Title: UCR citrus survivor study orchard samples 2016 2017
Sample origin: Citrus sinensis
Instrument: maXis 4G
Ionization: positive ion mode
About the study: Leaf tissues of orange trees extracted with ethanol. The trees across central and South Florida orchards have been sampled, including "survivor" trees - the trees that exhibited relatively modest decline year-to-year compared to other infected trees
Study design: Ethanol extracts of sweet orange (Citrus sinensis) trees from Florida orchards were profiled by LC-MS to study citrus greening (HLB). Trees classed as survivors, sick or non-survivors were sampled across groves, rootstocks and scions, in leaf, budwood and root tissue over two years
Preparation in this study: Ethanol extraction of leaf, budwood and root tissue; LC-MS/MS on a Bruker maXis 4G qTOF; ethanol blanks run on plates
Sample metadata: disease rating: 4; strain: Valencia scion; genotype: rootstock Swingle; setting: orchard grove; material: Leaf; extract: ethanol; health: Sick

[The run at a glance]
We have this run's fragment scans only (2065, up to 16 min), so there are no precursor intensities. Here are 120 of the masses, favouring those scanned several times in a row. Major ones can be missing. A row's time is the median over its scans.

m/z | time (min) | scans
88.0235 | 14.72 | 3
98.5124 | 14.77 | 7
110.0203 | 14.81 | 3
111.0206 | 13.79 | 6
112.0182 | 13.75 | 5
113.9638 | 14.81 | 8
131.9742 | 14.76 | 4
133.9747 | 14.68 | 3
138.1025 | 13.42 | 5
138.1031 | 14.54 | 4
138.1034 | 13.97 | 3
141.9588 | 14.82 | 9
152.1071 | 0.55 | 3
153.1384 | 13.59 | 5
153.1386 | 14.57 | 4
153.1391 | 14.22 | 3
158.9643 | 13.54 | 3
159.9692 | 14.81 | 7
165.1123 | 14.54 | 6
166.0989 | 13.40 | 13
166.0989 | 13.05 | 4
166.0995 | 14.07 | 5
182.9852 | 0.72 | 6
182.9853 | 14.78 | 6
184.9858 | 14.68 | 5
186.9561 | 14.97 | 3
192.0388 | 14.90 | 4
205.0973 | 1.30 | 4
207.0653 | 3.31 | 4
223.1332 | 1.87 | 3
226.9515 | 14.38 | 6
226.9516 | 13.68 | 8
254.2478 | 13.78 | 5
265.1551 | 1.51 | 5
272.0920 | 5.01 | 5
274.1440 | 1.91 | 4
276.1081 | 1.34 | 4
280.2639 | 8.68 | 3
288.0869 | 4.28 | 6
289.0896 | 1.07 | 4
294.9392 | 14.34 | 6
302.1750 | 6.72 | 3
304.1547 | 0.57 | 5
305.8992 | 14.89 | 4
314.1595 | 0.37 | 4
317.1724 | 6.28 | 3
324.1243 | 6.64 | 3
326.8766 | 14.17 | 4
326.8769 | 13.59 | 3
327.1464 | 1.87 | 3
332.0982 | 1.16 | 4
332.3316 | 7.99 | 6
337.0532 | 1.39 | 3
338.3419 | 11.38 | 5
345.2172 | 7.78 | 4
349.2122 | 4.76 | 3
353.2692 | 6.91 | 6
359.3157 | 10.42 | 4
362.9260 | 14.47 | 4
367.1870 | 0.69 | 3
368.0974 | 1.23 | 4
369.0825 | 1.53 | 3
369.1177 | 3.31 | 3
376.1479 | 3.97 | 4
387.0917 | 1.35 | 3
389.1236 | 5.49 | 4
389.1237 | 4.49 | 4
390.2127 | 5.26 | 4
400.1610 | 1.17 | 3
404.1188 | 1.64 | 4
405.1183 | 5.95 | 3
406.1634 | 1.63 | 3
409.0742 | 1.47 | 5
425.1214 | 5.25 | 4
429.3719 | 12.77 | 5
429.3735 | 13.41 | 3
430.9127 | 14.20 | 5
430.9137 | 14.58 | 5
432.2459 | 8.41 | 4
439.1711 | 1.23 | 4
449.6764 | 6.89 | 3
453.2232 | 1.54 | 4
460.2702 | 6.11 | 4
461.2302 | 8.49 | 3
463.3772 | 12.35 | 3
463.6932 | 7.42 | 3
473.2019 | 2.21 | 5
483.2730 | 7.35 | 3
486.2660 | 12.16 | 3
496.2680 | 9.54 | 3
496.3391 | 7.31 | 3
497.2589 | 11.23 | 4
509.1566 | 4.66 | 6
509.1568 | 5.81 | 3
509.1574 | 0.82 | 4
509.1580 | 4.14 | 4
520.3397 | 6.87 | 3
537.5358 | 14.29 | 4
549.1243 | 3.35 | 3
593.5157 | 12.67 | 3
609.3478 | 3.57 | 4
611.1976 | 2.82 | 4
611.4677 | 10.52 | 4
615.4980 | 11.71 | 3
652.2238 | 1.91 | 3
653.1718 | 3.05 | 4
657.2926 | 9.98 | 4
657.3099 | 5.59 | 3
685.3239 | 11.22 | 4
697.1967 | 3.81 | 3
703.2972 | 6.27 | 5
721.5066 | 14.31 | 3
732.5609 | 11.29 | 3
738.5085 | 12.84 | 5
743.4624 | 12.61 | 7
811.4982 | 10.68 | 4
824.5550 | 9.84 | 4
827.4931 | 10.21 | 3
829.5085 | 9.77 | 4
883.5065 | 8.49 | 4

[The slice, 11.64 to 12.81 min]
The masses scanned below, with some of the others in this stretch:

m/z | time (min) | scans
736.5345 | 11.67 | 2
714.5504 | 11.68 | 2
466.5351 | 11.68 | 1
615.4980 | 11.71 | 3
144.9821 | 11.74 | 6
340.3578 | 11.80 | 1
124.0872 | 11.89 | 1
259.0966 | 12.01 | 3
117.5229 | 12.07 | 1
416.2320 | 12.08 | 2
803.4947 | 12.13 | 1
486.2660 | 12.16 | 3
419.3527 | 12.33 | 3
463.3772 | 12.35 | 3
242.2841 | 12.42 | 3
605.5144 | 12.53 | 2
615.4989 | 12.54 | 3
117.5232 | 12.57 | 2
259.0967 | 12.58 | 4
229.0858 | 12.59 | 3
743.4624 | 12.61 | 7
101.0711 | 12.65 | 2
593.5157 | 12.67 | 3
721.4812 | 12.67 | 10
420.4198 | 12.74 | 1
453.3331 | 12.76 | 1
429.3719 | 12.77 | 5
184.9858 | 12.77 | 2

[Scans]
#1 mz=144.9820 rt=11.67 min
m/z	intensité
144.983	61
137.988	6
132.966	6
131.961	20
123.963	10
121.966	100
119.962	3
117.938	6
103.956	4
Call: Reads as inorganic or metal-containing ion. Estimated probability 0.80.

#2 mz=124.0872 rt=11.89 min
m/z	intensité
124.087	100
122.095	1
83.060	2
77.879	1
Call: Composition C6H10N3+; not identified further. Estimated probability 0.92.
Peak formulas, by exact mass: m/z 124.087 precursor | m/z 83.060 C4H7N2+ loss of C2H3N

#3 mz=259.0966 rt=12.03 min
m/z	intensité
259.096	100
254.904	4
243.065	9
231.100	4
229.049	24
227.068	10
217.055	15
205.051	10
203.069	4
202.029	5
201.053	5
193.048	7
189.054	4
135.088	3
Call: Composition C15H15O4+; not identified further. Estimated probability 0.97.
Peak formulas, by exact mass: m/z 259.096 precursor | m/z 243.065 C14H11O4+ loss of CH4 | m/z 231.100 C14H15O3+ loss of CO | m/z 229.049 C13H9O4+ loss of C2H6 | m/z 227.068 C14H11O3+ loss of CH4O | m/z 205.051 C11H9O4+ loss of C4H6 | m/z 203.069 C12H11O3+ loss of C3H4O | m/z 201.053 C12H9O3+ loss of C3H6O | m/z 193.048 C10H9O4+ loss of C5H6 | m/z 189.054 C11H9O3+ loss of C4H6O

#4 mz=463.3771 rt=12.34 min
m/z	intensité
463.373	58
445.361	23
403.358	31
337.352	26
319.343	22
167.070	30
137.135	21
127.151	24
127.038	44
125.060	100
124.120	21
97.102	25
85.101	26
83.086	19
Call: Mass differences fit C2H4O2 to 403.358. Fragments with one fitting formula: 97.102 C7H13+, 85.101 C6H13+, 83.086 C6H11+. Formula: undetermined. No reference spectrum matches.

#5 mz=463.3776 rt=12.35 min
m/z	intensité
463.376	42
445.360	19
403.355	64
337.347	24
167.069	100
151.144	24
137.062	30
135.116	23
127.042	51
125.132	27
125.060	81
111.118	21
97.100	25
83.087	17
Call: Ion formula probably C29H51O4+. Estimated probability 0.62.
Peak formulas, by exact mass: m/z 463.376 precursor | m/z 403.355 C27H47O2+ loss of C2H4O2 | m/z 337.347 C23H45O+ | m/z 167.069 C9H11O3+ | m/z 135.116 C10H15+ | m/z 125.132 C9H17+ | m/z 125.060 C7H9O2+ | m/z 111.118 C8H15+ | m/z 97.100 C7H13+

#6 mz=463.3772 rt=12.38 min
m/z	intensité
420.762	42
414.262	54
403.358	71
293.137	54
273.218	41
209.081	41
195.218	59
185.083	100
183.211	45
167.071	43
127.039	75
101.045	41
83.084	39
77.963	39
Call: Mass differences fit C2H4O2 to 403.358. Fragments with one fitting formula: 83.084 C6H11+. Formula: undetermined. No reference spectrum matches.

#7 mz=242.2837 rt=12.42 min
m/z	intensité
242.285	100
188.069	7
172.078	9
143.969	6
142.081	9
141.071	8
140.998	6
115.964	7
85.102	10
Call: Composition C16H36N+; not identified further.

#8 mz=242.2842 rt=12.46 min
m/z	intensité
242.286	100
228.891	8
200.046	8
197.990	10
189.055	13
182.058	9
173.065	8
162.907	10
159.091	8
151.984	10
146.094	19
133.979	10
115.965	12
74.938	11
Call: Ion formula probably C16H36N+.

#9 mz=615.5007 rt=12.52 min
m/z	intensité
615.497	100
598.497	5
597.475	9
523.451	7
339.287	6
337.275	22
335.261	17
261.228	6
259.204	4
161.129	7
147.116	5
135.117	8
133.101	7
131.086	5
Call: Ion formula probably C39H67O5+. Estimated probability 0.58.
Peak formulas, by exact mass: m/z 615.497 precursor | m/z 523.451 C36H59O2+ loss of C3H8O3 | m/z 339.287 C21H39O3+ | m/z 337.275 C21H37O3+ | m/z 335.261 C21H35O3+ | m/z 259.204 C18H27O+ | m/z 147.116 C11H15+ | m/z 135.117 C10H15+ | m/z 133.101 C10H13+ | m/z 131.086 C10H11+

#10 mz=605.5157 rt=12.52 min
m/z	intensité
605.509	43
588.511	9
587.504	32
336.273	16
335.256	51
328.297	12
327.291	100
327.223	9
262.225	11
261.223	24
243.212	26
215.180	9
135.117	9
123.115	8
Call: Likely formula C38H68O5 ([M+H]+, ion C38H69O5+). Estimated probability 0.93. Likely class: Glycerolipids.
Peak formulas, by exact mass: m/z 605.509 precursor | m/z 587.504 C38H67O4+ loss of H2O | m/z 335.256 C21H35O3+ | m/z 327.291 C20H39O3+ | m/z 261.223 C18H29O+ | m/z 243.212 C18H27+ | m/z 215.180 C16H23+ | m/z 135.117 C10H15+

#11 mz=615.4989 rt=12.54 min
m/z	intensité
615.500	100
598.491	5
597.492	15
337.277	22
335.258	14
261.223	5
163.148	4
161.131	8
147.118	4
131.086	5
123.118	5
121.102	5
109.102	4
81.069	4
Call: Composition C39H67O5+; not identified further. Estimated probability 0.99. Likely class: Glycerolipids.
Peak formulas, by exact mass: m/z 615.500 precursor | m/z 597.492 C39H65O4+ loss of H2O | m/z 335.258 C21H35O3+ | m/z 163.148 C12H19+ | m/z 161.131 C12H17+ | m/z 131.086 C10H11+ | m/z 121.102 C9H13+ | m/z 109.102 C8H13+ | m/z 81.069 C6H9+

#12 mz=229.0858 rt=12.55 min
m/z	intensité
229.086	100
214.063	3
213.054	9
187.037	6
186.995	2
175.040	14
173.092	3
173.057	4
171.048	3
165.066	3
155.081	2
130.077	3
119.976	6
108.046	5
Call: Composition C14H13O3+; not identified further.

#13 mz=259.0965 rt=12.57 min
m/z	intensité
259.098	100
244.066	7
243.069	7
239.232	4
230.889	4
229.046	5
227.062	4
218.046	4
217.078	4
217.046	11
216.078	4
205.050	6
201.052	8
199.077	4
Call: Ion formula probably C15H15O4+.

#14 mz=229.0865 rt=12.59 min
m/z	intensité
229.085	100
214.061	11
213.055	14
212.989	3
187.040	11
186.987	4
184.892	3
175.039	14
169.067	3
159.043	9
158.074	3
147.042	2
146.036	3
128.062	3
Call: Composition C14H13O3+; not identified further. Estimated probability 1.00.
Peak formulas, by exact mass: m/z 229.085 precursor | m/z 213.055 C13H9O3+ loss of CH4 | m/z 187.040 C11H7O3+ loss of C3H6 | m/z 175.039 C10H7O3+ loss of C4H6 | m/z 159.043 C10H7O2+ loss of C4H6O

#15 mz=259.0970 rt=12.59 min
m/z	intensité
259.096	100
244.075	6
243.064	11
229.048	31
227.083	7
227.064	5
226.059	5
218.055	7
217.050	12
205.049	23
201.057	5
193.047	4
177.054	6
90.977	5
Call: Composition C15H15O4+; not identified further. Estimated probability 1.00.
Peak formulas, by exact mass: m/z 259.096 precursor | m/z 243.064 C14H11O4+ loss of CH4 | m/z 229.048 C13H9O4+ loss of C2H6 | m/z 217.050 C12H9O4+ loss of C3H6 | m/z 205.049 C11H9O4+ loss of C4H6 | m/z 177.054 C10H9O3+ loss of C5H6O

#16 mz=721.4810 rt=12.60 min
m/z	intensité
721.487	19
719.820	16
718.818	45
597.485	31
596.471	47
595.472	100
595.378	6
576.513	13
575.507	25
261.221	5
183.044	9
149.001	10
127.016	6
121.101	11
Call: Likely formula C41H69O8P ([M+H]+, ion C41H70O8P+). Estimated probability 0.94. Likely class: Glycerophospholipids.
Peak formulas, by exact mass: m/z 721.487 precursor | m/z 597.485 C39H65O4+ | m/z 595.378 C33H56O7P+ | m/z 575.507 C37H67O4+ | m/z 261.221 C18H29O+ | m/z 183.044 C12H7O2+ | m/z 149.001 C4H6O4P+ | m/z 127.016 C2H8O4P+ | m/z 121.101 C9H13+

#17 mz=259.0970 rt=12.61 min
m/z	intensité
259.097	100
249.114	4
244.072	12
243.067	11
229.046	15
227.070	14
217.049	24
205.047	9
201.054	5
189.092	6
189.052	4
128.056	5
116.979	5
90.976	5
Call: Composition C15H15O4+; not identified further.

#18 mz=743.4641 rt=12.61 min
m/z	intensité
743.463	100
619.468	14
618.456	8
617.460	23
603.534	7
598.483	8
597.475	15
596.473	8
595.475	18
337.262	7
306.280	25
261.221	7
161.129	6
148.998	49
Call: Elutes with scan 16, and together they fit one molecule, C41H69O8P, as [M+H]+ there and [M+Na]+ here. The ion is then C41H69NaO8P+.
Peak formulas, by exact mass: m/z 743.463 precursor | m/z 619.468 C39H64NaO4+ | m/z 595.475 C39H63O4+ | m/z 261.221 C18H29O+ | m/z 148.998 C2H7NaO4P+

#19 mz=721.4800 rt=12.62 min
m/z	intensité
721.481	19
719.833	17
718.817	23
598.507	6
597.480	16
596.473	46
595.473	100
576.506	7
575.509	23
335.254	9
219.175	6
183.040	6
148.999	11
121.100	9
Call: Likely formula C41H69O8P ([M+H]+, ion C41H70O8P+). This scan alone may not settle the call. Estimated probability 0.70.
Peak formulas, by exact mass: m/z 721.481 precursor | m/z 219.175 C15H23O+ | m/z 183.040 C5H12O5P+ | m/z 148.999 C4H6O4P+ | m/z 121.100 C9H13+
Ranked candidates for C41H69O8P [M+H]+: CCC=CCC=CCC=CCC=CCCCCC(=O)OC(COC(=O)CCCCCCCC=CCC=CCCCCC)COP(=O)(O)OCC, p=0.09 | CCC=CCC=CCC=CCCCCCCCC(=O)OCC(COP(=O)(O)OCC)OC(=O)CCCCCCCC=CCC=CCC=CCC, p=0.08 | CCC=CCC=CCC=CCC=CCCCCCCC(=O)OC(COC(=O)CCCCCCCC=CCC=CCCC)COP(=O)(O)OCC, p=0.08 | CCC=CCC=CCC=CCCCCCCCCCC(=O)OC(COC(=O)CCCCCC=CCC=CCC=CCC)COP(=O)(O)OCC, p=0.04 | CCC=CCC=CCC=CCC=CCC=CCCCCCC(=O)OC(COC(=O)CCCCCCCC=CCCCC)COP(=O)(O)OCC, p=0.03 | other, p=0.68

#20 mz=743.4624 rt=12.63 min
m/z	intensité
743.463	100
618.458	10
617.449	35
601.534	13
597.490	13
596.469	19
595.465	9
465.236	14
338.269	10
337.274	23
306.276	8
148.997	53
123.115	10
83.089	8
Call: Elutes with scan 16, and the two masses fit one molecule, C41H69O8P, as [M+H]+ there and [M+Na]+ here. That would make the ion C41H69NaO8P+.
Peak formulas, by exact mass: m/z 743.463 precursor | m/z 337.274 C21H37O3+ | m/z 148.997 C2H7NaO4P+

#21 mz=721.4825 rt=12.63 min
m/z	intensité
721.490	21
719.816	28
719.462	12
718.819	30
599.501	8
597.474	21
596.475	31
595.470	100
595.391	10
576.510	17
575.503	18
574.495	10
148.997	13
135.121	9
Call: Likely formula C41H69O8P ([M+H]+, ion C41H70O8P+). Estimated probability 0.75. Likely class: Glycerophospholipids.
Peak formulas, by exact mass: m/z 599.501 C39H67O4+ | m/z 575.503 C37H67O4+
Ranked candidates for C41H69O8P [M+H]+: CCC=CCC=CCC=CCC=CCCCCC(=O)OC(COC(=O)CCCCCCCC=CCC=CCCCCC)COP(=O)(O)OCC, p=0.14 | CCC=CCC=CCC=CCCCCCCCC(=O)OCC(COP(=O)(O)OCC)OC(=O)CCCCCCCC=CCC=CCC=CCC, p=0.13 | CCC=CCC=CCC=CCC=CCCCCCCC(=O)OC(COC(=O)CCCCCCCC=CCC=CCCC)COP(=O)(O)OCC, p=0.12 | CCC=CCC=CCC=CCCCCCCCCCC(=O)OC(COC(=O)CCCCCC=CCC=CCC=CCC)COP(=O)(O)OCC, p=0.07 | CCC=CCC=CCC=CCC=CCC=CCCCCCC(=O)OC(COC(=O)CCCCCCCC=CCCCC)COP(=O)(O)OCC, p=0.05 | other, p=0.49

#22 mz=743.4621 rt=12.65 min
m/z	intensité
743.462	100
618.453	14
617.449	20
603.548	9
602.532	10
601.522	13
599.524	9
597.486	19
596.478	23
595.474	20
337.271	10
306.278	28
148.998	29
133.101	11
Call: Elutes with scan 16, and together they fit one molecule, C41H69O8P, as [M+H]+ there and [M+Na]+ here. That would make the ion C41H69NaO8P+.
Peak formulas, by exact mass: m/z 601.522 C39H69O4+ | m/z 148.998 C2H7NaO4P+ | m/z 133.101 C10H13+

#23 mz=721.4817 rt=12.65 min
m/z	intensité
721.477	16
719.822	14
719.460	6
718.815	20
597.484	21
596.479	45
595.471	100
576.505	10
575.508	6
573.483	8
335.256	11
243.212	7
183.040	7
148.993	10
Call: Likely formula C41H69O8P ([M+H]+, ion C41H70O8P+). Estimated probability 0.79. Likely class: Glycerophospholipids.
Peak formulas, by exact mass: m/z 721.477 precursor | m/z 335.256 C21H35O3+ | m/z 243.212 C18H27+ | m/z 183.040 C5H12O5P+
Ranked candidates for C41H69O8P [M+H]+: CCC=CCC=CCC=CCCCCCCCC(=O)OCC(COP(=O)(O)OCC)OC(=O)CCCCCCCC=CCC=CCC=CCC, p=0.18 | CCC=CCC=CCC=CCCCCCCCCCC(=O)OC(COC(=O)CCCCCC=CCC=CCC=CCC)COP(=O)(O)OCC, p=0.13 | CCC=CCC=CCC=CCC=CCCCCC(=O)OC(COC(=O)CCCCCCCC=CCC=CCCCCC)COP(=O)(O)OCC, p=0.09 | CCC=CCC=CCC=CCC=CCC=CCCCCCC(=O)OC(COC(=O)CCCCCCCC=CCCCC)COP(=O)(O)OCC, p=0.06 | CCC=CCC=CCC=CCC=CCC=CCCCC(=O)OC(COC(=O)CCCCCCCC=CCCCCCC)COP(=O)(O)OCC, p=0.05 | other, p=0.49

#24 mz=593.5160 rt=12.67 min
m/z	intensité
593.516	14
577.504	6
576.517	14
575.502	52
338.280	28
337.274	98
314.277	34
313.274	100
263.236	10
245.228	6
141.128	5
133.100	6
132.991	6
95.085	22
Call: Likely formula C37H68O5 ([M+H]+, ion C37H69O5+). Estimated probability 0.96. Likely class: Glycerolipids.
Peak formulas, by exact mass: m/z 593.516 precursor | m/z 575.502 C37H67O4+ loss of H2O | m/z 337.274 C21H37O3+ | m/z 313.274 C19H37O3+ | m/z 263.236 C18H31O+ | m/z 141.128 C9H17O+ | m/z 133.100 C10H13+ | m/z 95.085 C7H11+

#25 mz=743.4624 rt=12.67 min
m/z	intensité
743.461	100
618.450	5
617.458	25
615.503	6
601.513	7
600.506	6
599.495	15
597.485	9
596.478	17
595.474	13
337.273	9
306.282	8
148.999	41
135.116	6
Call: Appears at about the same time as scan 16, and together they fit one molecule, C41H69O8P, as [M+H]+ there and [M+Na]+ here. A weak lead: PA 38:6, C41H69O8P, [M+Na]+. This ion alone may not settle the call. Estimated probability 0.68.
Peak formulas, by exact mass: m/z 743.461 precursor | m/z 615.503 C39H67O5+ | m/z 135.116 C10H15+

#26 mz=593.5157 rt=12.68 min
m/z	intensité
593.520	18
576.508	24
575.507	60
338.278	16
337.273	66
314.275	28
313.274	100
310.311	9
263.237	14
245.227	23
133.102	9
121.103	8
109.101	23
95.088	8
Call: Likely formula C37H68O5 ([M+H]+, ion C37H69O5+). Estimated probability 0.95. Likely class: Glycerolipids.
Peak formulas, by exact mass: m/z 593.520 precursor | m/z 575.507 C37H67O4+ loss of H2O | m/z 337.273 C21H37O3+ | m/z 313.274 C19H37O3+ | m/z 263.237 C18H31O+ | m/z 245.227 C18H29+ | m/z 133.102 C10H13+ | m/z 109.101 C8H13+

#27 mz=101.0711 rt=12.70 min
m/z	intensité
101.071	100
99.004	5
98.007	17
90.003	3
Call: Ion formula probably C4H9N2O+.

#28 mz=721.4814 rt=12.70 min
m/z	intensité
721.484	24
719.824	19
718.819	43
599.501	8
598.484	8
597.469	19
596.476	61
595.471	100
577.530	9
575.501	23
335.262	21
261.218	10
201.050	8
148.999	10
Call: Appears at about the same time as scan 25, and the two masses fit one molecule, C41H69O8P, as [M+Na]+ there and [M+H]+ here. That would make the ion C41H70O8P+.
Peak formulas, by exact mass: m/z 721.484 precursor | m/z 599.501 C39H67O4+ | m/z 575.501 C37H67O4+ | m/z 201.050 C5H14O6P+ | m/z 148.999 C4H6O4P+
Ranked candidates for C41H69O8P [M+H]+: CCC=CCC=CCC=CCC=CCCCCC(=O)OC(COC(=O)CCCCCCCC=CCC=CCCCCC)COP(=O)(O)OCC, p=0.15 | CCC=CCC=CCC=CCCCCCCCC(=O)OCC(COP(=O)(O)OCC)OC(=O)CCCCCCCC=CCC=CCC=CCC, p=0.13 | CCC=CCC=CCC=CCC=CCCCCCCC(=O)OC(COC(=O)CCCCCCCC=CCC=CCCC)COP(=O)(O)OCC, p=0.11 | CCC=CCC=CCC=CCC=CCC=CCCCCCC(=O)OC(COC(=O)CCCCCCCC=CCCCC)COP(=O)(O)OCC, p=0.05 | CCC=CCC=CCC=CCCCCCCCCCC(=O)OC(COC(=O)CCCCCC=CCC=CCC=CCC)COP(=O)(O)OCC, p=0.04 | other, p=0.52

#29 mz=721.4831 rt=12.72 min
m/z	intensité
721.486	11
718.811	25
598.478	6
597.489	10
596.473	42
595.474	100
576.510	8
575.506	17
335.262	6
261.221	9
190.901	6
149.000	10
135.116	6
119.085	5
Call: Appears at about the same time as scan 25, and the two masses fit one molecule, C41H69O8P, as [M+Na]+ there and [M+H]+ here. That would make the ion C41H70O8P+.
Peak formulas, by exact mass: m/z 721.486 precursor | m/z 597.489 C39H65O4+ | m/z 575.506 C37H67O4+ | m/z 261.221 C18H29O+ | m/z 149.000 C4H6O4P+ | m/z 135.116 C10H15+ | m/z 119.085 C9H11+

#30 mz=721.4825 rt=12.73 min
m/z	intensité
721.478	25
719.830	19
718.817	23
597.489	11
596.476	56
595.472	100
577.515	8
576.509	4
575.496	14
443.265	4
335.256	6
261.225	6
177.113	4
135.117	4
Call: Elutes with scan 25, and together they fit one molecule, C41H69O8P, as [M+Na]+ there and [M+H]+ here. That would make the ion C41H70O8P+.
Peak formulas, by exact mass: m/z 721.478 precursor | m/z 597.489 C39H65O4+ | m/z 335.256 C21H35O3+
Ranked candidates for C41H69O8P [M+H]+: CCC=CCC=CCC=CCC=CCCCCC(=O)OC(COC(=O)CCCCCCCC=CCC=CCCCCC)COP(=O)(O)OCC, p=0.11 | CCC=CCC=CCC=CCCCCCCCC(=O)OCC(COP(=O)(O)OCC)OC(=O)CCCCCCCC=CCC=CCC=CCC, p=0.10 | CCC=CCC=CCC=CCC=CCCCCCCC(=O)OC(COC(=O)CCCCCCCC=CCC=CCCC)COP(=O)(O)OCC, p=0.08 | CCC=CCC=CCC=CCC=CCC=CCCCCCC(=O)OC(COC(=O)CCCCCCCC=CCCCC)COP(=O)(O)OCC, p=0.04 | CCC=CCC=CCC=CCCCCCCCCCC(=O)OC(COC(=O)CCCCCC=CCC=CCC=CCC)COP(=O)(O)OCC, p=0.03 | other, p=0.64

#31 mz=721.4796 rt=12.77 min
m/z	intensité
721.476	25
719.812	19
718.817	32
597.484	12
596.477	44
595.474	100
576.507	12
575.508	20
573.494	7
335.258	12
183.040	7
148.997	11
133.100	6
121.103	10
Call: Appears at about the same time as scan 25, and together they fit one molecule, C41H69O8P, as [M+Na]+ there and [M+H]+ here. The ion is then C41H70O8P+.
Peak formulas, by exact mass: m/z 335.258 C21H35O3+ | m/z 183.040 C5H12O5P+ | m/z 133.100 C10H13+

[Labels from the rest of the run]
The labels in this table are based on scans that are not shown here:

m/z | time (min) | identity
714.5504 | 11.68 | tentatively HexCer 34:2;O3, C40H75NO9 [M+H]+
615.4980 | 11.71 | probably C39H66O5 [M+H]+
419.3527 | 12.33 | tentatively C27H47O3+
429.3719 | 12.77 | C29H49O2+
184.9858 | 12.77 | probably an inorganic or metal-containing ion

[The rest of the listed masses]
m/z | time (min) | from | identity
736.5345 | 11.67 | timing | probably [M+Na]+ of the molecule that gives 714.5504 (tentatively HexCer 34:2;O3)
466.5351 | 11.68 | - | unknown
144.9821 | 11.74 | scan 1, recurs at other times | probably an inorganic or metal-containing ion (perhaps background, or a peak's tail)
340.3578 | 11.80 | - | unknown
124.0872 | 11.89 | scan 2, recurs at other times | C6H10N3+ (perhaps background, or a peak's tail)
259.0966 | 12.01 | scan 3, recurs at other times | C15H15O4+ (perhaps background, or a peak's tail)
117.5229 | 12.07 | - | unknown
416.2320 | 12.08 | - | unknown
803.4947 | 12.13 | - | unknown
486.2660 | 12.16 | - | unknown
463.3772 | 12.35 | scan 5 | tentatively C29H51O4+
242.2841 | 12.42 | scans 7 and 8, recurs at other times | probably C16H36N+ (perhaps background, or a peak's tail)
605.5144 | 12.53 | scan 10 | probably C38H68O5 [M+H]+
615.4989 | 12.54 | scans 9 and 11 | tentatively C39H67O5+
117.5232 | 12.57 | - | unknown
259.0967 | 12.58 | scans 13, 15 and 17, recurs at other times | tentatively C15H15O4+ (perhaps background, or a peak's tail)
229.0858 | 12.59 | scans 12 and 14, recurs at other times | probably C14H13O3+ (perhaps background, or a peak's tail)
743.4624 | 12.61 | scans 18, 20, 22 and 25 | tentatively PA 38:6, C41H69O8P [M+Na]+
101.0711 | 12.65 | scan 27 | tentatively C4H9N2O+
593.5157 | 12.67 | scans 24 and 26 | probably C37H68O5 [M+H]+
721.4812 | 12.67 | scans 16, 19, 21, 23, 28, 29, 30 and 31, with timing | probably [M+H]+ of the molecule that gives 743.4624 (tentatively PA 38:6)
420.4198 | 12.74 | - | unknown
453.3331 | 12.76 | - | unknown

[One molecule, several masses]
- At 11.68 min, 2 masses probably come from one molecule, tentatively HexCer 34:2;O3 (C40H75NO9): 714.5504 [M+H]+ and 736.5345 [M+Na]+.
- At 12.61 min, 2 masses probably come from one molecule, tentatively PA 38:6 (C41H69O8P): 743.4624 [M+Na]+ and 721.4812 [M+H]+.